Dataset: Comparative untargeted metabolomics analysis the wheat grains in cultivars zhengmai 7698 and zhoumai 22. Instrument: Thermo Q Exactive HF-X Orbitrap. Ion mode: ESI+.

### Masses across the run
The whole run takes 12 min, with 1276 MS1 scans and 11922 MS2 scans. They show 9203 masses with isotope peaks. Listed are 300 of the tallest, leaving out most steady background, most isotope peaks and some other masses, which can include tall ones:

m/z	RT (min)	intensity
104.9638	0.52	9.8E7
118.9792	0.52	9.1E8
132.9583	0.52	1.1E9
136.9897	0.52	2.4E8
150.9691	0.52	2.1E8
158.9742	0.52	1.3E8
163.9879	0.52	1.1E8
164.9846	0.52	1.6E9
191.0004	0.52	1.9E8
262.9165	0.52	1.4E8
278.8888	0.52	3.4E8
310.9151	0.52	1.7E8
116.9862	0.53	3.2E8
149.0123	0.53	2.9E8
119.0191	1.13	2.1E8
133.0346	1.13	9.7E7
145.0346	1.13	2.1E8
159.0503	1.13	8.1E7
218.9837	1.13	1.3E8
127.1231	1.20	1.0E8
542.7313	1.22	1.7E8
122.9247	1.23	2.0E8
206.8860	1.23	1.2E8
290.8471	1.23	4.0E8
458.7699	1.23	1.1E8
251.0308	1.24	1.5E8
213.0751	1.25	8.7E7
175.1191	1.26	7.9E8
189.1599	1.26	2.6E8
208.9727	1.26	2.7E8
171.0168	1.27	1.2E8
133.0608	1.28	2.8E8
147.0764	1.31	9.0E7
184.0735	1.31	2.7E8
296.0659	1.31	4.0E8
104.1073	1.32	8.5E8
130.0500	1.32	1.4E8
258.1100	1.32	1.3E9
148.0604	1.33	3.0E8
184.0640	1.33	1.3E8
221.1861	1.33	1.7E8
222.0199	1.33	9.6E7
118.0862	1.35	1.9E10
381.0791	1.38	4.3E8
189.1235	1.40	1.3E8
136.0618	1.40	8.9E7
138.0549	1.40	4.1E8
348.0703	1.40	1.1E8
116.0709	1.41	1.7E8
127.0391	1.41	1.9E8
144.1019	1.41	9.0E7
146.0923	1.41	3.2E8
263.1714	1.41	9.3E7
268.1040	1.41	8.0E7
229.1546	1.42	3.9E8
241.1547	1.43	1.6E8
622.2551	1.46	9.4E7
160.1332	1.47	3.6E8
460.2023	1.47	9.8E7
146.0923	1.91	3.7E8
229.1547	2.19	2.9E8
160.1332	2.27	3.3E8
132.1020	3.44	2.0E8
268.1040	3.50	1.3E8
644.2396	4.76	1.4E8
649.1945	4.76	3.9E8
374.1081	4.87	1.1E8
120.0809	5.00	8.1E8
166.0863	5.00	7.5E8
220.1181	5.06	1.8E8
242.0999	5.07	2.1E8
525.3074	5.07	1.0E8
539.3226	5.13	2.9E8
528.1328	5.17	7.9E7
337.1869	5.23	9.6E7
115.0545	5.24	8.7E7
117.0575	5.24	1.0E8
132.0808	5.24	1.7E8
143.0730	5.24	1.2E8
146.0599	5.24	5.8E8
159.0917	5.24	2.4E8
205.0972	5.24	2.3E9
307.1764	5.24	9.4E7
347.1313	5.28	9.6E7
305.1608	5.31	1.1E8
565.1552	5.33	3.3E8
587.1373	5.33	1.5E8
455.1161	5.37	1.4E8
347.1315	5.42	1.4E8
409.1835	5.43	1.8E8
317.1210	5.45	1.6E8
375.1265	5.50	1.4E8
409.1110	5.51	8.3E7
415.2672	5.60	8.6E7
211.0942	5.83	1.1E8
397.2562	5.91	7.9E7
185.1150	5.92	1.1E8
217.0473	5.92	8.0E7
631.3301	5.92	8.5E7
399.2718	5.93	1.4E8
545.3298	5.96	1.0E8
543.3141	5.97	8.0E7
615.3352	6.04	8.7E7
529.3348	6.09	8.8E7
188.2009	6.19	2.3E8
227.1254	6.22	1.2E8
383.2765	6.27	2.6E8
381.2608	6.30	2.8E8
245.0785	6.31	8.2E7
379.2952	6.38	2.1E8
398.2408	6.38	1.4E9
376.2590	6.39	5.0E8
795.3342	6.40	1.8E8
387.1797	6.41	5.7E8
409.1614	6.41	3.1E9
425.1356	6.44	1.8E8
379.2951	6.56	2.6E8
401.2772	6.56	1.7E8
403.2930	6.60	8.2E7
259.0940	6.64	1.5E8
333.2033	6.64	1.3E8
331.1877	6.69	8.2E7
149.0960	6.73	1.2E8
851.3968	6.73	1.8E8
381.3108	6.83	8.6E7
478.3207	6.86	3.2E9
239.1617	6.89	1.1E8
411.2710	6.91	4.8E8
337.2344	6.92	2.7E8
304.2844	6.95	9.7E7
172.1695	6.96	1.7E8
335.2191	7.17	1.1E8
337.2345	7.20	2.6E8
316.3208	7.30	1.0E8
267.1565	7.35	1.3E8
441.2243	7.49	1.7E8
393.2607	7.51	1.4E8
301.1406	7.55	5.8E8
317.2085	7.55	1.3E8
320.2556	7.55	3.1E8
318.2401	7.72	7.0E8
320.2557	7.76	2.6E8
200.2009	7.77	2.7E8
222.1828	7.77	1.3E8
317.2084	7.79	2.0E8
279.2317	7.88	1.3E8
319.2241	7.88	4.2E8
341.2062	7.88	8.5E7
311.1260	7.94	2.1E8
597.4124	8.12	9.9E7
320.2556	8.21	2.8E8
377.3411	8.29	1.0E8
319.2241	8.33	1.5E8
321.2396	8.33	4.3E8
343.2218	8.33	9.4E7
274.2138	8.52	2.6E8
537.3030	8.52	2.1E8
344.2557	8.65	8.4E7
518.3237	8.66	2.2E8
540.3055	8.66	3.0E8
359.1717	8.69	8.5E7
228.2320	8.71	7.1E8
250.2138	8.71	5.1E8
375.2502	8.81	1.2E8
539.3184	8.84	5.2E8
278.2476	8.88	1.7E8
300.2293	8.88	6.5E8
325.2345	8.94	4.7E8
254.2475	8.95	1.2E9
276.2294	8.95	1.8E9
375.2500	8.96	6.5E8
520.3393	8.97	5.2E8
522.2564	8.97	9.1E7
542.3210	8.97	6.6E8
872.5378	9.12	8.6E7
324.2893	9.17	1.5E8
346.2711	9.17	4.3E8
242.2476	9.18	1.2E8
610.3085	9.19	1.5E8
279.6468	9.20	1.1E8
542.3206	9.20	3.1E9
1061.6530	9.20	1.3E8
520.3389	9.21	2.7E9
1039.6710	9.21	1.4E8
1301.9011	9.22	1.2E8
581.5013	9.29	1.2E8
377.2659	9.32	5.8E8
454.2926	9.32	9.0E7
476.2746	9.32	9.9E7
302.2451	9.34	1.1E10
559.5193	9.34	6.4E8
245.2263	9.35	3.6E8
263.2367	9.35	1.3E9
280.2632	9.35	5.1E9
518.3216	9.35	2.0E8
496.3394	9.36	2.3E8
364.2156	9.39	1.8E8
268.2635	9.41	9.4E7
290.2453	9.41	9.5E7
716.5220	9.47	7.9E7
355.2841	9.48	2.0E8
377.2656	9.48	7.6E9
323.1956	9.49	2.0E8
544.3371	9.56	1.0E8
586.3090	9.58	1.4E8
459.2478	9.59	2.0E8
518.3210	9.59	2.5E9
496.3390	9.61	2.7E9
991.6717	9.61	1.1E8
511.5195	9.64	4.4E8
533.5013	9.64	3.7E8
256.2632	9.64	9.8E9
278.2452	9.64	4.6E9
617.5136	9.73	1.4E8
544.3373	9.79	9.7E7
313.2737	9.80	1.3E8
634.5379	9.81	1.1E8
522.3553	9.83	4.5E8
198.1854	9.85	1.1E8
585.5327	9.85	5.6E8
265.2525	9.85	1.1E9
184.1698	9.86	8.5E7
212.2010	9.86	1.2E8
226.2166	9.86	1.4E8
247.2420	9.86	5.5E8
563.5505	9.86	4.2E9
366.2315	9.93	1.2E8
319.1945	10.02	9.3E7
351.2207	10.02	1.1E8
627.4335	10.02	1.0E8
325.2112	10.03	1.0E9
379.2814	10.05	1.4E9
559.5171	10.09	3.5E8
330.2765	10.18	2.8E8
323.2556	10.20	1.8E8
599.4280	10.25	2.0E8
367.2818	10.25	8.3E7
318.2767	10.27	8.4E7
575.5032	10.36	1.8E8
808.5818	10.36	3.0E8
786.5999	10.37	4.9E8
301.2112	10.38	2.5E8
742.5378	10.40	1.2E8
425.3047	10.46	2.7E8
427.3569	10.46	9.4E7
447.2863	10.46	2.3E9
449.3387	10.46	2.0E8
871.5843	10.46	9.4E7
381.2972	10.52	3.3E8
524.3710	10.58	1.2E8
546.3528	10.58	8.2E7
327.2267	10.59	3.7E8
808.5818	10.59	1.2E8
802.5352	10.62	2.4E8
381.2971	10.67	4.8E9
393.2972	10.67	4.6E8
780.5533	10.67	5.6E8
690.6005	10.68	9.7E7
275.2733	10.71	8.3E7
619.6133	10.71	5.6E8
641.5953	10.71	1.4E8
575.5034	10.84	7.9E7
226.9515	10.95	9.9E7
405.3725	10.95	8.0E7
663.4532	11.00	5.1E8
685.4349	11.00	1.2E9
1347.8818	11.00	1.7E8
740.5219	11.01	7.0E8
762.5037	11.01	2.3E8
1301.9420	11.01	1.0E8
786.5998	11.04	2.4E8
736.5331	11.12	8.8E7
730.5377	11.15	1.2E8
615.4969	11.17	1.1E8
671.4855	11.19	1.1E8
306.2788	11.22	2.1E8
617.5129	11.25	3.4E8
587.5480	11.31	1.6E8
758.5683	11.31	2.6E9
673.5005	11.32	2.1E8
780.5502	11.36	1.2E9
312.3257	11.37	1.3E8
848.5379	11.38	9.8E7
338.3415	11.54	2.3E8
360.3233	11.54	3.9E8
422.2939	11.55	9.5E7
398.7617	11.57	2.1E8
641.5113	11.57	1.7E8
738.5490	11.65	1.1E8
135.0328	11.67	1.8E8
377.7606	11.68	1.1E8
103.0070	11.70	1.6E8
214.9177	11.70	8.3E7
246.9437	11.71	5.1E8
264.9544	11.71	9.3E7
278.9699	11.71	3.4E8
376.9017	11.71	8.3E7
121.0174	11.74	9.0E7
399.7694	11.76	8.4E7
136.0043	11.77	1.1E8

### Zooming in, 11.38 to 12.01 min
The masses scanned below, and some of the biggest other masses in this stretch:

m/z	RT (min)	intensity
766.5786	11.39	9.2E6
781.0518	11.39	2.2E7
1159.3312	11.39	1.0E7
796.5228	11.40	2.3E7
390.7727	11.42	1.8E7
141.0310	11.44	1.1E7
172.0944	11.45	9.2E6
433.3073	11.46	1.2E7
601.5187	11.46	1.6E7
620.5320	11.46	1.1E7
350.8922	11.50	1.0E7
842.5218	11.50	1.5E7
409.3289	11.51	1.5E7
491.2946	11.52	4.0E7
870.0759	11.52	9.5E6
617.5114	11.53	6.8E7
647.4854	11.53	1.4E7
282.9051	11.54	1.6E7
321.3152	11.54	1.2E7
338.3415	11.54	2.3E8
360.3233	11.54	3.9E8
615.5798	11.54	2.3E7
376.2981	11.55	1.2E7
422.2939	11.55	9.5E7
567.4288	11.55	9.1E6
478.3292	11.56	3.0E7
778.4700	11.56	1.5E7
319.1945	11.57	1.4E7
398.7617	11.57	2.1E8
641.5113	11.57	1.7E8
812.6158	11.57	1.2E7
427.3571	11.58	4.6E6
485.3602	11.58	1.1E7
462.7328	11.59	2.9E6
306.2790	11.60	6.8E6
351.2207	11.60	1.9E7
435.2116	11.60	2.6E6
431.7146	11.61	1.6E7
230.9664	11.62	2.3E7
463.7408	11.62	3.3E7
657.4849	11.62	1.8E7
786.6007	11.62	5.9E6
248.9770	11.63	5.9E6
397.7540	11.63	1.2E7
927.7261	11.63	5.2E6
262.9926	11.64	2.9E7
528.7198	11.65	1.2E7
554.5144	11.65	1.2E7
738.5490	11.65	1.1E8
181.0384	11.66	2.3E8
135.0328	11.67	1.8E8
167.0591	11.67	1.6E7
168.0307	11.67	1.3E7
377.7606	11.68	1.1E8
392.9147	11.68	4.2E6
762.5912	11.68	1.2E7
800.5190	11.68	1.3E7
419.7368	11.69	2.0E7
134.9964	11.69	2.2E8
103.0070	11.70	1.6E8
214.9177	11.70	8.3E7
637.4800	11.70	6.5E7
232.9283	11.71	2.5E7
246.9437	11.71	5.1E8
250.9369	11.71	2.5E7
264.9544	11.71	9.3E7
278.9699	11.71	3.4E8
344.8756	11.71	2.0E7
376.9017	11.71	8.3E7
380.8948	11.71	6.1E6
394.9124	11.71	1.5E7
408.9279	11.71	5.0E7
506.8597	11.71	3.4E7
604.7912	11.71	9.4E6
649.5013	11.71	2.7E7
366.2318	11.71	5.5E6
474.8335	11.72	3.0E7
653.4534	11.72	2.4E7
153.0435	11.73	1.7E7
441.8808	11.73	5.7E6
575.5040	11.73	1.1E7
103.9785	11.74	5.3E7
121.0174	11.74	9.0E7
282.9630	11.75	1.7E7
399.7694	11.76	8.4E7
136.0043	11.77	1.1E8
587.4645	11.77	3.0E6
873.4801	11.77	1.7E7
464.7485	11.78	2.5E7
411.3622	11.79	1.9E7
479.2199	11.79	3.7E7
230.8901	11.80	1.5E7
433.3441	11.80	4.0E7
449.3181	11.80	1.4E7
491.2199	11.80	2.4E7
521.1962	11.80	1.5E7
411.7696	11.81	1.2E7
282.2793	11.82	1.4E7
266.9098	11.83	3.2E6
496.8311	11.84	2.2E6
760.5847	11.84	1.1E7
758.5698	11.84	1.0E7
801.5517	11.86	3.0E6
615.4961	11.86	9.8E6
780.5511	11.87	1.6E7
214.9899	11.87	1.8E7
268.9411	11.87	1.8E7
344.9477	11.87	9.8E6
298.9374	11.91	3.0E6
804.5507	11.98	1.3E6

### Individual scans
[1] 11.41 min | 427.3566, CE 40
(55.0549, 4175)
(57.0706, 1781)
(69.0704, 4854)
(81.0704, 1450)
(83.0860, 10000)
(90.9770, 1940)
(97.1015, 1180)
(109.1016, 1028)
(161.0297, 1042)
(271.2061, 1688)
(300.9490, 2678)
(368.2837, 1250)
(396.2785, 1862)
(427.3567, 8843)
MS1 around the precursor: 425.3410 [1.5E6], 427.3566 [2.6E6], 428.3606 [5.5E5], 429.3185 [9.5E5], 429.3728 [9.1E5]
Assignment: C29H47O2+; most likely C29H46O2 as [M+H]+. No structure assigned. (p = 0.91).
Structure candidates for C29H46O2 [M+H]+, most likely first:
  6-Hydroxystigmasta-4,22-dien-3-one, CCC(C=CC(C)C1CCC2C3CC(O)C4=CC(=O)CCC4(C)C3CCC12C)C(C)C, p=0.06
  7-Oxostigmasterol, CCC(C=CC(C)C1CCC2C3C(=O)C=C4CC(O)CCC4(C)C3CCC12C)C(C)C, p=0.05
  CCC(C=CC(C)C1CCC2C3C=CC4(O)CC(=O)CCC4(C)C3CCC12C)C(C)C, p=0.04
  other, p=0.85
Assigned peaks:
  55.0549 C4H7+
  57.0706 C4H9+
  69.0704 C5H9+
  81.0704 C6H9+
  83.0860 C6H11+
  97.1015 C7H13+
  109.1016 C8H13+
  271.2061 C19H27O+
  427.3567 precursor

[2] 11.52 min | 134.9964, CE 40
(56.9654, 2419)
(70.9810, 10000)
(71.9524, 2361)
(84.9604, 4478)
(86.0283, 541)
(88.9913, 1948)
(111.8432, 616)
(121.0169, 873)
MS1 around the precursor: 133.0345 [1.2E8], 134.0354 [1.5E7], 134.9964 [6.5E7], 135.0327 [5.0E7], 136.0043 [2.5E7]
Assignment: Likely inorganic or metal-containing ion. (p = 0.80)

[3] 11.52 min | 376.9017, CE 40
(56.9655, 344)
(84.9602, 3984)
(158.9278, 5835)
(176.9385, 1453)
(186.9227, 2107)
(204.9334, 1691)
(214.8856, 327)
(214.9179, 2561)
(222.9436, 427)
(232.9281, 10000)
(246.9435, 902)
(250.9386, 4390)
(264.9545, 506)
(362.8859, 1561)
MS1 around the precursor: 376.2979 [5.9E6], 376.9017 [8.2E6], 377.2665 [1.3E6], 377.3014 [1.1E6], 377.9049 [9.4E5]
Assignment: Likely inorganic or metal-containing ion. (p = 0.80) The spectrum may be mixed.

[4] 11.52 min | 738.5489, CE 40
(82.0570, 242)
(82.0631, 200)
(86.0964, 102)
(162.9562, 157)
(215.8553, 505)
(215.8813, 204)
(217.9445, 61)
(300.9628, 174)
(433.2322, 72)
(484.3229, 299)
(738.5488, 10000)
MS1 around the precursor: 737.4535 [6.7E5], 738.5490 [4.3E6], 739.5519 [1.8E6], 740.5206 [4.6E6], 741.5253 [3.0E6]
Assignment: Best ion formula, uncertain: C40H77NNaO9+. A better scan would help confirm this.

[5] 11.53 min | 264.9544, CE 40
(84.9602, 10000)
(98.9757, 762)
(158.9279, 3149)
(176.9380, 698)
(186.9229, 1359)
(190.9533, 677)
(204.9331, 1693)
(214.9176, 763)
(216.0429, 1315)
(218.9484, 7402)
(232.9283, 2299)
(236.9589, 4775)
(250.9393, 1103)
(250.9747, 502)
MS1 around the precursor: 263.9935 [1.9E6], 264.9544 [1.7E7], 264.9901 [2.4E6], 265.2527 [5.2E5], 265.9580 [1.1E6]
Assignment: Likely inorganic or metal-containing ion. (p = 0.80)

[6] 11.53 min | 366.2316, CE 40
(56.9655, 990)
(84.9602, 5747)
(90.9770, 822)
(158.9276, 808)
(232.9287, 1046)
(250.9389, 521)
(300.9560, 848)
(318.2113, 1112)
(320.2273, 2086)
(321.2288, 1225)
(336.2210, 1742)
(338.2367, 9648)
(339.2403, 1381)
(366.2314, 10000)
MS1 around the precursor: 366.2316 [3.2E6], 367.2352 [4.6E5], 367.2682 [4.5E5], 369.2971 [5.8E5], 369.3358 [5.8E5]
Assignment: Losses from the precursor: CO to 338.2367, CH2O to 336.2210, CH2O2 to 320.2273.

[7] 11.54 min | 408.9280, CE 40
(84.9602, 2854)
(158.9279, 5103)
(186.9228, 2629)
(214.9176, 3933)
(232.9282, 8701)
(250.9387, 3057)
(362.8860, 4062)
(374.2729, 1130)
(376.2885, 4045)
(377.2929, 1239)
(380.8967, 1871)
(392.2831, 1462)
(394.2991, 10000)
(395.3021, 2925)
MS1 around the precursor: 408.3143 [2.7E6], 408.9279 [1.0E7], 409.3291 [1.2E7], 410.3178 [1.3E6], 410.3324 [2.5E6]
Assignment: Likely inorganic or metal-containing ion. A better scan would help confirm this. (p = 0.78) The spectrum may be mixed.

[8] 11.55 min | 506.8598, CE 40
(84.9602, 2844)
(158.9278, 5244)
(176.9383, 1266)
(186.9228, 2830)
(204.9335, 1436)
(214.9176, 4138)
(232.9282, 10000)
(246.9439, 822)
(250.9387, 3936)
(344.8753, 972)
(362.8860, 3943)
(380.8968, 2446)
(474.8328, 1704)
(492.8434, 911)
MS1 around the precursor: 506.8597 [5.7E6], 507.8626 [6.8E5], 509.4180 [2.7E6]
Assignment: Likely inorganic or metal-containing ion. (p = 0.80)

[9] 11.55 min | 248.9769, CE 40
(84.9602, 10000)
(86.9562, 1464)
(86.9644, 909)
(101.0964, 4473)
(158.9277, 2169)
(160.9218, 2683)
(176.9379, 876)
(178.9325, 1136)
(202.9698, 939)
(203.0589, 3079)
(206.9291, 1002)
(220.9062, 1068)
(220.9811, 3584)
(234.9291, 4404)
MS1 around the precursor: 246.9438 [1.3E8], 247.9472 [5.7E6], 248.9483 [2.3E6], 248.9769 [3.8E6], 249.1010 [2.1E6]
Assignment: Likely inorganic or metal-containing ion. (p = 0.80) The spectrum may be mixed.

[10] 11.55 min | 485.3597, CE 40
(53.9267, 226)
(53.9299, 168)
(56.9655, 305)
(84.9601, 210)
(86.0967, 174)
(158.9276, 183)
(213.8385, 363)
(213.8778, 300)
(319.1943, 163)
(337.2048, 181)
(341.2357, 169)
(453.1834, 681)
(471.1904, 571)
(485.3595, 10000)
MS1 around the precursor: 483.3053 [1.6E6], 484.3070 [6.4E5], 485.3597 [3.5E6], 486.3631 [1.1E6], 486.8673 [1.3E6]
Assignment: Small ions: 86.0967 C5H12N+. Often a marker: 86.0967 (leucine or isoleucine immonium); isomers are possible.

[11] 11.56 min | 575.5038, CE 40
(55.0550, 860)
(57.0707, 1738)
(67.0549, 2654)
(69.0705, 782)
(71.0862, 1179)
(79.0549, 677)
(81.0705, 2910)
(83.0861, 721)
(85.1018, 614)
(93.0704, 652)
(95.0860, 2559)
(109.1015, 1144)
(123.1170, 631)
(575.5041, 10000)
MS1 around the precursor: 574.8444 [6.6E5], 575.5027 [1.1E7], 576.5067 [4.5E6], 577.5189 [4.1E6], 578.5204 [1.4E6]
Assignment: Composition C37H67O4+; not identified further. (p = 1.00). Likely class: Glycerolipids.
Assigned peaks:
  55.0550 C4H7+
  57.0707 C4H9+
  67.0549 C5H7+
  69.0705 C5H9+
  71.0862 C5H11+
  79.0549 C6H7+
  81.0705 C6H9+
  83.0861 C6H11+
  85.1018 C6H13+
  93.0704 C7H9+
  95.0860 C7H11+
  109.1015 C8H13+
  123.1170 C9H15+
  575.5041 precursor

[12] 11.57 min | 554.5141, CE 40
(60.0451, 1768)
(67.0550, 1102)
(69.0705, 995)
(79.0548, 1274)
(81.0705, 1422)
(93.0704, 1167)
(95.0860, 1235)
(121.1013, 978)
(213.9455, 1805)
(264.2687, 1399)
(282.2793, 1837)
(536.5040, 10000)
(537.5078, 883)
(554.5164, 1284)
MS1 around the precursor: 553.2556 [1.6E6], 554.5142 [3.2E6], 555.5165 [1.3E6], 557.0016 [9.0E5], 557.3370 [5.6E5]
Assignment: Composition C34H68NO4+; not identified further. (p = 1.00).
Assigned peaks:
  60.0451 C2H6NO+
  67.0550 C5H7+
  69.0705 C5H9+
  79.0548 C6H7+
  81.0705 C6H9+
  93.0704 C7H9+
  95.0860 C7H11+
  121.1013 C9H13+
  264.2687 C18H34N+
  282.2793 C18H36NO+
  536.5040 C34H66NO3+ (loss of H2O)
  554.5164 precursor

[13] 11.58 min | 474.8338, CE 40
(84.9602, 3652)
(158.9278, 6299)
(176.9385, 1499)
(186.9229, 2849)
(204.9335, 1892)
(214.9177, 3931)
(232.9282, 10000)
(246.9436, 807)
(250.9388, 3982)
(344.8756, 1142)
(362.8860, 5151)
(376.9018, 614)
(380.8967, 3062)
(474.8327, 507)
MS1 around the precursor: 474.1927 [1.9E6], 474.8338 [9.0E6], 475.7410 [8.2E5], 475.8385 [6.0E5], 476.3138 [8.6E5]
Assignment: Likely inorganic or metal-containing ion. (p = 0.80)

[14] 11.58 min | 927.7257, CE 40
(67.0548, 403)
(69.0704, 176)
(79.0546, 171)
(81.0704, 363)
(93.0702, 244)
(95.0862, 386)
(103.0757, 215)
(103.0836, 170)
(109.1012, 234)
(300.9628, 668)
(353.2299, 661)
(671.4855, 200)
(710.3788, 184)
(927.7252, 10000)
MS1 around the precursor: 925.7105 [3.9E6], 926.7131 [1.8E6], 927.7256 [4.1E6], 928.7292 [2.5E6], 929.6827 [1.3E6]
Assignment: Best ion formula, uncertain: C55H100NaO9+. (p = 0.73).
Assigned peaks:
  67.0548 C5H7+
  69.0704 C5H9+
  79.0546 C6H7+
  81.0704 C6H9+
  93.0702 C7H9+
  95.0862 C7H11+
  103.0757 C5H11O2+
  109.1012 C8H13+
  353.2299 C18H34NaO5+
  671.4855 C39H68NaO7+
  927.7252 precursor

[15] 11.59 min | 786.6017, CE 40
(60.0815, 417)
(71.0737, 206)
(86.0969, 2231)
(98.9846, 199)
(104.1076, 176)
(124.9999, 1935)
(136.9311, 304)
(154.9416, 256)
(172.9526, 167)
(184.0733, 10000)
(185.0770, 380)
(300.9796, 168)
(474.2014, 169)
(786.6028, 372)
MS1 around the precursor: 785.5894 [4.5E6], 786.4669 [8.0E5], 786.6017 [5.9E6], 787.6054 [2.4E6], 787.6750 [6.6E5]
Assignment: [M+H]+ of PC 36:2, C44H84NO8P (rule-based lipid annotation).
Assigned peaks:
  60.0815 C3H10N+
  86.0969 C5H12N+
  124.9999 C2H6O4P+
  184.0733 C5H15NO4P+
  786.6028 precursor

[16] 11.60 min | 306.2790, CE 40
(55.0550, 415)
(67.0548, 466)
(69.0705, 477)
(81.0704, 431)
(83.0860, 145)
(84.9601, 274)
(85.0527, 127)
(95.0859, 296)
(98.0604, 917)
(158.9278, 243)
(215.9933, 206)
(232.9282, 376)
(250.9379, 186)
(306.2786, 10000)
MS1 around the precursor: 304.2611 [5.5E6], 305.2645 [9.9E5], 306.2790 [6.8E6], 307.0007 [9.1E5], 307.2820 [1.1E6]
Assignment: Composition C20H36NO+; not identified further. May be an in-source fragment. (p = 0.99).
Assigned peaks:
  55.0550 C4H7+
  67.0548 C5H7+
  69.0705 C5H9+
  81.0704 C6H9+
  83.0860 C6H11+
  95.0859 C7H11+
  98.0604 C5H8NO+
  306.2786 precursor

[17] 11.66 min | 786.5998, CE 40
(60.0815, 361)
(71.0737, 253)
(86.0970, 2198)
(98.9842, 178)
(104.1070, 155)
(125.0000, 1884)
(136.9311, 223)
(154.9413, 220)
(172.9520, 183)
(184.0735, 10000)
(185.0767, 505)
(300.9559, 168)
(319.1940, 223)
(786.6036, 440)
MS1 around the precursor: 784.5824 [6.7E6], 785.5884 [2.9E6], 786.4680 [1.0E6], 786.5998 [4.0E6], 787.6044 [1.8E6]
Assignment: [M+H]+ of PC 36:2, C44H84NO8P (rule-based lipid annotation).
Assigned peaks:
  86.0970 C5H12N+
  125.0000 C2H6O4P+
  184.0735 C5H15NO4P+
  786.6036 precursor

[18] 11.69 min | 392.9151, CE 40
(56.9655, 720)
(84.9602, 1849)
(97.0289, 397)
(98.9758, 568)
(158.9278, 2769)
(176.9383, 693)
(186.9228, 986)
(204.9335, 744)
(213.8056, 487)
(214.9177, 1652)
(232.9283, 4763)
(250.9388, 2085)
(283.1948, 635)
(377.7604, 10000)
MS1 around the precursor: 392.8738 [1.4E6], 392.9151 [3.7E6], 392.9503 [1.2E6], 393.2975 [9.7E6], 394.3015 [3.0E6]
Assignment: Likely inorganic or metal-containing ion. (p = 0.65) The spectrum may be mixed.

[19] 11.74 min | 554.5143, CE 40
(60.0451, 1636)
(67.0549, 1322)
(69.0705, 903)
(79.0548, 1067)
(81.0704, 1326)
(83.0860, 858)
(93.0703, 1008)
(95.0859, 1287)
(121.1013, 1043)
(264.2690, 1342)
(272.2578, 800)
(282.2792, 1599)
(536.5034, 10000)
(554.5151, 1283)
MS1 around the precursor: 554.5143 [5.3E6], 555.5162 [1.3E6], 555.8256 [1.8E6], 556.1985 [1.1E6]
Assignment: Composition C34H68NO4+; not identified further. (p = 1.00).
Assigned peaks:
  60.0451 C2H6NO+
  67.0549 C5H7+
  69.0705 C5H9+
  79.0548 C6H7+
  81.0704 C6H9+
  83.0860 C6H11+
  93.0703 C7H9+
  95.0859 C7H11+
  121.1013 C9H13+
  264.2690 C18H34N+
  282.2792 C18H36NO+
  536.5034 C34H66NO3+ (loss of H2O)
  554.5151 precursor

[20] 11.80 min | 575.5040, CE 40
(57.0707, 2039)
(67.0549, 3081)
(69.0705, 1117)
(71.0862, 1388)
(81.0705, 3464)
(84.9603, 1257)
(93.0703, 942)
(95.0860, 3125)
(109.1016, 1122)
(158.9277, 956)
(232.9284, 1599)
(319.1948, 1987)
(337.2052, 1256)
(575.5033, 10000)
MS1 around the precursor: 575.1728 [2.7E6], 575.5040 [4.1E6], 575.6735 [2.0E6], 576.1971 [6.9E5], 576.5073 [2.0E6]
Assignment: Best ion formula, uncertain: C37H67O4+. (p = 0.57) The spectrum may be mixed.
Assigned peaks:
  57.0707 C4H9+
  67.0549 C5H7+
  69.0705 C5H9+
  71.0862 C5H11+
  81.0705 C6H9+
  93.0703 C7H9+
  95.0860 C7H11+
  109.1016 C8H13+
  575.5033 precursor

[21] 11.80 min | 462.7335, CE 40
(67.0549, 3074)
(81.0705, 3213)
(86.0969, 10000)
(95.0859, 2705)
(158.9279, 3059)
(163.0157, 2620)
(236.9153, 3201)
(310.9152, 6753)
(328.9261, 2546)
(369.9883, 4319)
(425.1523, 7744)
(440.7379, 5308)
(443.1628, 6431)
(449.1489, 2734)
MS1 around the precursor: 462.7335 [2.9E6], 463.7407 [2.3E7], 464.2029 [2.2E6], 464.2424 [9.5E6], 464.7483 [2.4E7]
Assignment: Small ions: 95.0859 C7H11+, 86.0969 C5H12N+, 81.0705 C6H9+, 67.0549 C5H7+.

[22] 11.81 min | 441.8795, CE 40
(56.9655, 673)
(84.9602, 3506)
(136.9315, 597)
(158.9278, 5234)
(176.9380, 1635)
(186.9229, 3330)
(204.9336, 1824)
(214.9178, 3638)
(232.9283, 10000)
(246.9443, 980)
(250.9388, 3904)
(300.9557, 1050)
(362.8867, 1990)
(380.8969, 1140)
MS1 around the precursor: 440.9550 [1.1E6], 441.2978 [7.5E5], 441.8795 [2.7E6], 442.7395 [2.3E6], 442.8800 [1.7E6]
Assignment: Likely inorganic or metal-containing ion. (p = 0.80)

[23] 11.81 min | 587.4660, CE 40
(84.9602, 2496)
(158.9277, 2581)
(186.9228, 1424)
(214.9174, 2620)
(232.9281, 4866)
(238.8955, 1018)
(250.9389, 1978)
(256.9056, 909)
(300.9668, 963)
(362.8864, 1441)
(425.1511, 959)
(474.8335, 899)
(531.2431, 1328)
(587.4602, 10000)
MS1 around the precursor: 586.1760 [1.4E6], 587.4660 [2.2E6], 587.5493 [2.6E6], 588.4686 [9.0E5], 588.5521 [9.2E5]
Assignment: No annotation. The spectrum may be mixed.

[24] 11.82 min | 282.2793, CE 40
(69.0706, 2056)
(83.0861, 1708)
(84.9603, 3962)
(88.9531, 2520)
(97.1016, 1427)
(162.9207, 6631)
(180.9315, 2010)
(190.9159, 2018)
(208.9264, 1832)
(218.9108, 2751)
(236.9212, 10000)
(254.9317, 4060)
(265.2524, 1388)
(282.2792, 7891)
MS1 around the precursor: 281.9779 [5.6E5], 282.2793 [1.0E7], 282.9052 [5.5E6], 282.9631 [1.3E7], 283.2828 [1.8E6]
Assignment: Best ion formula, uncertain: C18H36NO+. Some main peaks are unassigned, so the spectrum may be mixed. The spectrum may be mixed.

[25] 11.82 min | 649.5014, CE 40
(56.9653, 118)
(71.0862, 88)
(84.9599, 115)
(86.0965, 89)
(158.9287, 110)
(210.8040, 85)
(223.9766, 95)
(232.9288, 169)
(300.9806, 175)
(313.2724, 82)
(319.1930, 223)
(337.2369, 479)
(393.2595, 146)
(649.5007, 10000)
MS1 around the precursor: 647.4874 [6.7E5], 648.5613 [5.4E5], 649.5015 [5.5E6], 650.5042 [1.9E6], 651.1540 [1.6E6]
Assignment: Small ions: 86.0965 C5H12N+, 71.0862 C5H11+. Often a marker: 86.0965 (leucine or isoleucine immonium); isomers are possible.

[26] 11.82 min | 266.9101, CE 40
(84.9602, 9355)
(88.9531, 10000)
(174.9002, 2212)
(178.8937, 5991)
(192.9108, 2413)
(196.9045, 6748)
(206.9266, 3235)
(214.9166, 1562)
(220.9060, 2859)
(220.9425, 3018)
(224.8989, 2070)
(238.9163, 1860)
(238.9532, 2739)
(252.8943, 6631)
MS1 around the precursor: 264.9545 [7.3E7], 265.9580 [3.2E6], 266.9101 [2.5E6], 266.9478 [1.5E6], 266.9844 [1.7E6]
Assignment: Likely inorganic or metal-containing ion. (p = 0.80) The spectrum may be mixed.

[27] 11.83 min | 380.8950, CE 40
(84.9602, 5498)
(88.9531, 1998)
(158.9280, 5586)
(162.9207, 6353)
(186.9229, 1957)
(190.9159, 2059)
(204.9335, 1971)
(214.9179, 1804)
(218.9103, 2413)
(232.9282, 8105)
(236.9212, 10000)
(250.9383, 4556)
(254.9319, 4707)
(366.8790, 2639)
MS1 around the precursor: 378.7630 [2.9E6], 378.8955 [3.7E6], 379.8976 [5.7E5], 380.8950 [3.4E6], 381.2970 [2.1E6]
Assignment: Likely inorganic or metal-containing ion. (p = 0.80)

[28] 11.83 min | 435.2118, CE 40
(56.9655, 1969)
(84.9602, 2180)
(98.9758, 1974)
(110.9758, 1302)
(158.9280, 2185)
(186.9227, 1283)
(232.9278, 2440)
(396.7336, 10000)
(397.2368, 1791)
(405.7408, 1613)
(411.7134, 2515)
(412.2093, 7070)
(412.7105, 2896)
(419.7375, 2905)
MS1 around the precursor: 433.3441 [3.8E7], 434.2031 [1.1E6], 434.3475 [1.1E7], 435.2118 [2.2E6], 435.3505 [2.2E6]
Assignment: Unknown.

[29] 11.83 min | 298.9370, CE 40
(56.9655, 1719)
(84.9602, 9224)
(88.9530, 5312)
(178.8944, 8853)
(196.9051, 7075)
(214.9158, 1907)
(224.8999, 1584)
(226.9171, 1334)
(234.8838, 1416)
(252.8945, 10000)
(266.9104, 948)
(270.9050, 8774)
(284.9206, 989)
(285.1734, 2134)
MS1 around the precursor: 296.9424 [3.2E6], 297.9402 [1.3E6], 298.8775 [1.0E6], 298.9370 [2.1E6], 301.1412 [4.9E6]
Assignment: Likely inorganic or metal-containing ion. (p = 0.80)

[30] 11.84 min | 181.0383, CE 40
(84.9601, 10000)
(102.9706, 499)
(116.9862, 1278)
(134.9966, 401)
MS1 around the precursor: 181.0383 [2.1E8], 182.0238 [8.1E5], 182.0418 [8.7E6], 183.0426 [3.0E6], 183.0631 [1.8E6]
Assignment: Likely inorganic or metal-containing ion. (p = 0.80)

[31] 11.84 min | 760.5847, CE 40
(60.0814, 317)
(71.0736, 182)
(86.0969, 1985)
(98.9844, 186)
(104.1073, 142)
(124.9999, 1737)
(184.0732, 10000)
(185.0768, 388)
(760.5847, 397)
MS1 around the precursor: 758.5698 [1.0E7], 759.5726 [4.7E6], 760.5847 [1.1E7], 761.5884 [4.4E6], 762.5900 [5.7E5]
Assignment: PC 34:1, C42H82NO8P, [M+H]+; phosphatidylcholine by its class-specific fragments.
Assigned peaks:
  86.0969 C5H12N+
  124.9999 C2H6O4P+
  184.0732 C5H15NO4P+
  760.5847 precursor

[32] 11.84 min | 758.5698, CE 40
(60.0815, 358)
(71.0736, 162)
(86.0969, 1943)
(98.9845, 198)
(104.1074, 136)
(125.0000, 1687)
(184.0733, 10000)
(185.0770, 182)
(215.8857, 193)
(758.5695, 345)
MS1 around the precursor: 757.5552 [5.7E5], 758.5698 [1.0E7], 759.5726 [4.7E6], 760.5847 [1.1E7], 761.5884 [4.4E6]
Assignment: Lipid: PC 34:2 (C42H80NO8P, [M+H]+). Only the total of carbons and double bonds is known.
Assigned peaks:
  86.0969 C5H12N+
  125.0000 C2H6O4P+
  184.0733 C5H15NO4P+
  758.5695 precursor

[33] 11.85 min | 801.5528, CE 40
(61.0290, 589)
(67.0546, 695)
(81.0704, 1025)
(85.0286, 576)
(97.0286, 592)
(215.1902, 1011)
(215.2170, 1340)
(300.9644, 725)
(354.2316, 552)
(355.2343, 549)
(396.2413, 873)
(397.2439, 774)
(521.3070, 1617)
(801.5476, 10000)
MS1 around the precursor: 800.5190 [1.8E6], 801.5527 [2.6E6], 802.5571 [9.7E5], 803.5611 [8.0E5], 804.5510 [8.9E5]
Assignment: Small ions: 97.0286 C5H5O2+, 85.0286 C4H5O2+, 81.0704 C6H9+, 67.0546 C5H7+, 61.0290 C2H5O2+.

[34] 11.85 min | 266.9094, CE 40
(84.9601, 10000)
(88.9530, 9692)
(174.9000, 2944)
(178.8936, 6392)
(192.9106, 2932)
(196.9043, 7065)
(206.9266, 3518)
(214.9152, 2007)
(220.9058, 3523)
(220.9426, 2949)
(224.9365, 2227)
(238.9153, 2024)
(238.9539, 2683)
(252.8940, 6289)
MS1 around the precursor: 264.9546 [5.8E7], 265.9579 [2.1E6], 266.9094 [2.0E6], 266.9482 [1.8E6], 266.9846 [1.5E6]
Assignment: Likely inorganic or metal-containing ion. (p = 0.80) The spectrum may be mixed.

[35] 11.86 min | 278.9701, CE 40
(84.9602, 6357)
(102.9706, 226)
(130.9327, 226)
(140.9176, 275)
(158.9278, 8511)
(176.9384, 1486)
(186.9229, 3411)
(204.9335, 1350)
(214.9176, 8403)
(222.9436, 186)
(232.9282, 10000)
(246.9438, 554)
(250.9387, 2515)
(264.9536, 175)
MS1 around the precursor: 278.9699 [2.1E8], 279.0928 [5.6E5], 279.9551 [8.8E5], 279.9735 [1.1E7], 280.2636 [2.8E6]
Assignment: Likely inorganic or metal-containing ion. (p = 0.80)

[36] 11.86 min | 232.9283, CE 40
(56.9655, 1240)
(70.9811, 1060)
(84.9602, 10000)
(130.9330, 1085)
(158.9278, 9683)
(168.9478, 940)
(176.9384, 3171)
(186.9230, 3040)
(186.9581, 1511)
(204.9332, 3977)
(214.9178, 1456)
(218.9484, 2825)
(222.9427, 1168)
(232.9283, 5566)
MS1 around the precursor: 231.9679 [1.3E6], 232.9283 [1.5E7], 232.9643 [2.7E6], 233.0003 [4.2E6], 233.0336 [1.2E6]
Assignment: Likely inorganic or metal-containing ion. (p = 0.80)

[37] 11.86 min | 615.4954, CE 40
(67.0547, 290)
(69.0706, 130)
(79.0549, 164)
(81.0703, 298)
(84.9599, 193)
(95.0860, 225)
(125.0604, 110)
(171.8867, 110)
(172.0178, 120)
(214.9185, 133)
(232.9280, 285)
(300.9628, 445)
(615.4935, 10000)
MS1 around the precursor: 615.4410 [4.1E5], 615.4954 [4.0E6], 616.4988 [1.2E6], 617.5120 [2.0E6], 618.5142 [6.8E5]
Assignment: Small ions: 125.0604 C7H9O2+, 95.0860 C7H11+, 81.0703 C6H9+, 79.0549 C6H7+, 69.0706 C5H9+, 67.0547 C5H7+.

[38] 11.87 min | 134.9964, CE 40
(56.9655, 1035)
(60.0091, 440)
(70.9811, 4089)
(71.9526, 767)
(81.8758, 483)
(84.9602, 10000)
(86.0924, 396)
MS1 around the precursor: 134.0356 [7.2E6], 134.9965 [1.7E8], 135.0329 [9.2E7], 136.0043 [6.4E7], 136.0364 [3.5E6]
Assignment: Likely inorganic or metal-containing ion. (p = 0.80)

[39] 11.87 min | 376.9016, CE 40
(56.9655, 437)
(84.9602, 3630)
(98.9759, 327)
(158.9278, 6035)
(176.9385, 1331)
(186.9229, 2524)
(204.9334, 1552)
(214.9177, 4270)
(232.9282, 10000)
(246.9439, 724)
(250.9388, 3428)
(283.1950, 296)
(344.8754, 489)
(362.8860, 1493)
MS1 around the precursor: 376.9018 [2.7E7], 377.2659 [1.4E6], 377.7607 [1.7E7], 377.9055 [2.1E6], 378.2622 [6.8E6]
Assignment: Likely inorganic or metal-containing ion. (p = 0.80)

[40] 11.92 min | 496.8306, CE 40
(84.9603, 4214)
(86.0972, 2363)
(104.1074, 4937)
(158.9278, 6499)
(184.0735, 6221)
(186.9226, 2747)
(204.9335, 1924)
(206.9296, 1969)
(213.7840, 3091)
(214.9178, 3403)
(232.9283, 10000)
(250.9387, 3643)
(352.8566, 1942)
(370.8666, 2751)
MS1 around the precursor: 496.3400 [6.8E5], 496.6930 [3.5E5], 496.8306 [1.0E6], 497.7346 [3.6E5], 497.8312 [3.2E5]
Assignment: Likely inorganic or metal-containing ion. (p = 0.80) The spectrum may be mixed.

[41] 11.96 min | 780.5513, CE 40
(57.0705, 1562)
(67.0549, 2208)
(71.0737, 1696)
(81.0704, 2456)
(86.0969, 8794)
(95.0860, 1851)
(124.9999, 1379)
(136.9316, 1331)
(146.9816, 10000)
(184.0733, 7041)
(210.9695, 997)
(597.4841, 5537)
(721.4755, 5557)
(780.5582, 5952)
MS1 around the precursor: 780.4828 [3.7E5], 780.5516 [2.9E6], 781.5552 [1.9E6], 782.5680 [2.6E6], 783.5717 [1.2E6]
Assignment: C42H80NNaO8P+; most likely C42H80NO8P as [M+Na]+. No structure assigned. (p = 0.94). Likely class: Glycerophospholipids.
Assigned peaks:
  57.0705 C4H9+
  67.0549 C5H7+
  81.0704 C6H9+
  86.0969 C5H12N+
  95.0860 C7H11+
  146.9816 C2H5NaO4P+
  780.5582 precursor

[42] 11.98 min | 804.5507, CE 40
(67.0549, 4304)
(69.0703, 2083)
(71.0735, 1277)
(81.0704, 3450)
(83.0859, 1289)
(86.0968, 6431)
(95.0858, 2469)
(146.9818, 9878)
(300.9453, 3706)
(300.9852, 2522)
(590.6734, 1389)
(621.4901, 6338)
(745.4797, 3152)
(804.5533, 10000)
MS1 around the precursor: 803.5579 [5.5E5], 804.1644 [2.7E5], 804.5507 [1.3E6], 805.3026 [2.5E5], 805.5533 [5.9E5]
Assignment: C44H80NNaO8P+; most likely C44H80NO8P as [M+Na]+. No structure assigned. (p = 0.91).
Assigned peaks:
  67.0549 C5H7+
  69.0703 C5H9+
  81.0704 C6H9+
  83.0859 C6H11+
  86.0968 C5H12N+
  95.0858 C7H11+
  146.9818 C2H5NaO4P+
  621.4901 C41H65O4+
  745.4797 C41H71NaO8P+ (loss of C3H9N)
  804.5533 precursor

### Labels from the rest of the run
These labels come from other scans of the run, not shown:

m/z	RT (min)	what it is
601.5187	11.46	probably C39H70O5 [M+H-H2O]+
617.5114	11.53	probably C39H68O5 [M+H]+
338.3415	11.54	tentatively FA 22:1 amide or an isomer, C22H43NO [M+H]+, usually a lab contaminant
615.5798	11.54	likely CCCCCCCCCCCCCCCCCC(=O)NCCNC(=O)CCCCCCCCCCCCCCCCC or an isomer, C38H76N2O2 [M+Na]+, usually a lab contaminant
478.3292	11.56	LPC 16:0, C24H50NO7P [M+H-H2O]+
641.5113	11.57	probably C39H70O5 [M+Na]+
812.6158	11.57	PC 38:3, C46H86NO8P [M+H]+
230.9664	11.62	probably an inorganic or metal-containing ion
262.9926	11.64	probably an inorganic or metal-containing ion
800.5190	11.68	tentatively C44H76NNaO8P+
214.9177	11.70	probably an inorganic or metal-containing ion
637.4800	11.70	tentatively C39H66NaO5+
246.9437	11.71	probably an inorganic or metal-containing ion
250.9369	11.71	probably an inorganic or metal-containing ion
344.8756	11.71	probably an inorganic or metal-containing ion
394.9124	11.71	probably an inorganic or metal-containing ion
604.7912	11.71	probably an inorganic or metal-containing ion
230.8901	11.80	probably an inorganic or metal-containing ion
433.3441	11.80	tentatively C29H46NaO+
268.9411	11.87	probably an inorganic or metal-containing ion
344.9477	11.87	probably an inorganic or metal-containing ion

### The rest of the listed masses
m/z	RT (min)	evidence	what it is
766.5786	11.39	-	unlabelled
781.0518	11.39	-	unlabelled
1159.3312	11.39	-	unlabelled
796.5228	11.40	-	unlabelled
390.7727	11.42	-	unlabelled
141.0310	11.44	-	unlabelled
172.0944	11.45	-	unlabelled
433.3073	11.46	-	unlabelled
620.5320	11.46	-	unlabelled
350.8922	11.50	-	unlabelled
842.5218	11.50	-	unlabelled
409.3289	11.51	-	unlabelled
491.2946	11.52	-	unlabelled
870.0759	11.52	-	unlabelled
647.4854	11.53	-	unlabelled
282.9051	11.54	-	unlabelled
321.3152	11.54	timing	probably [M+H-NH3]+ of the molecule that gives 338.3415 (tentatively FA 22:1 amide or an isomer), usually a lab contaminant
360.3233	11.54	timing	probably [M+Na]+ of the molecule that gives 338.3415 (tentatively FA 22:1 amide or an isomer), usually a lab contaminant
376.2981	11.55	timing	probably [M+K]+ of the molecule that gives 338.3415 (tentatively FA 22:1 amide or an isomer), usually a lab contaminant
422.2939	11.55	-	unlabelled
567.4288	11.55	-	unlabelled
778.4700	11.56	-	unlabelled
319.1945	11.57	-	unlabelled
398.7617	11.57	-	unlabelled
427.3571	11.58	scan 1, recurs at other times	probably C29H46O2 [M+H]+ (perhaps background, or a peak's tail)
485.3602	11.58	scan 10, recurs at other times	unlabelled (perhaps background, or a peak's tail)
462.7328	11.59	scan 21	unlabelled
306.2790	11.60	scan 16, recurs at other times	C20H36NO+ (perhaps background, or a peak's tail)
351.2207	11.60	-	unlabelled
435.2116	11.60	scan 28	unlabelled
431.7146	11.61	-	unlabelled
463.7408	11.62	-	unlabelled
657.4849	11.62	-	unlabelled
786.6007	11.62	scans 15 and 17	PC 36:2, C44H84NO8P [M+H]+
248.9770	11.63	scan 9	probably an inorganic or metal-containing ion
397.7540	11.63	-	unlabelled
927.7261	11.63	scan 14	tentatively C55H100NaO9+
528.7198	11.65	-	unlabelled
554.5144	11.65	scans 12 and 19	C34H68NO4+
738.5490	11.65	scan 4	tentatively C40H77NNaO9+
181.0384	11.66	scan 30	probably an inorganic or metal-containing ion
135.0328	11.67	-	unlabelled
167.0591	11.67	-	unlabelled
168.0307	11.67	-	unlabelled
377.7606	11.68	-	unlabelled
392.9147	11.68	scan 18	probably an inorganic or metal-containing ion
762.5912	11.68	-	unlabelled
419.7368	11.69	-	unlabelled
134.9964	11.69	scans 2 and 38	probably an inorganic or metal-containing ion
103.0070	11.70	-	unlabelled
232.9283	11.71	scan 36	probably an inorganic or metal-containing ion
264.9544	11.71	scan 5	probably an inorganic or metal-containing ion
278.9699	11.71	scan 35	probably an inorganic or metal-containing ion
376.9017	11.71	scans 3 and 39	probably an inorganic or metal-containing ion
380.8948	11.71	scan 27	probably an inorganic or metal-containing ion
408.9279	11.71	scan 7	probably an inorganic or metal-containing ion
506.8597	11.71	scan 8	probably an inorganic or metal-containing ion
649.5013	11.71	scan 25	unlabelled
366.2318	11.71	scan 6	unlabelled
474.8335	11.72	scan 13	probably an inorganic or metal-containing ion
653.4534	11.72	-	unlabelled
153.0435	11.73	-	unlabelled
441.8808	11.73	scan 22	probably an inorganic or metal-containing ion
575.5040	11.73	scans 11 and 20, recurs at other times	C37H67O4+ (perhaps background, or a peak's tail)
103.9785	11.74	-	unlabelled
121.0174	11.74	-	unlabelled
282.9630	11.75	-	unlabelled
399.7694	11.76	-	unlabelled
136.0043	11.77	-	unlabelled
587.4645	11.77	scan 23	unlabelled
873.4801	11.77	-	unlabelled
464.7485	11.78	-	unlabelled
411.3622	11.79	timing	probably [M+H]+ of the molecule that gives 433.3441 (tentatively C29H46O)
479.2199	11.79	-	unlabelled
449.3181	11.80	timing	probably [M+K]+ of the molecule that gives 433.3441 (tentatively C29H46O)
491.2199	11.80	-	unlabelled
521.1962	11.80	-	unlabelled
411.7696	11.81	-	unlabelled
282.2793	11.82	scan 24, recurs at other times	tentatively C18H36NO+ (the spectrum may be mixed) (perhaps background, or a peak's tail)
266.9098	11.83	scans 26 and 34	probably an inorganic or metal-containing ion
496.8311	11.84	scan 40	probably an inorganic or metal-containing ion
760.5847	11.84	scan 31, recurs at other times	PC 34:1, C42H82NO8P [M+H]+ (perhaps background, or a peak's tail)
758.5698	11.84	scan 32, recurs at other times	PC 34:2, C42H80NO8P [M+H]+ (perhaps background, or a peak's tail)
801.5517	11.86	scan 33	unlabelled
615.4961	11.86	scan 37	unlabelled
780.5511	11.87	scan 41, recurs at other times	probably C42H80NO8P [M+Na]+ (perhaps background, or a peak's tail)
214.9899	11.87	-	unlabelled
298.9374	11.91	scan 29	probably an inorganic or metal-containing ion
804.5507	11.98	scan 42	probably C44H80NO8P [M+Na]+

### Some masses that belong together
- At 11.54 min, 4 masses probably come from one molecule, tentatively FA 22:1 amide or an isomer (C22H43NO), usually a lab contaminant: 338.3415 [M+H]+, 360.3233 [M+Na]+, 376.2981 [M+K]+ and 321.3152 [M+H-NH3]+.
- At 11.80 min, 3 masses probably come from one molecule, C29H46O: 433.3441 [M+Na]+, 411.3622 [M+H]+ and 449.3181 [M+K]+.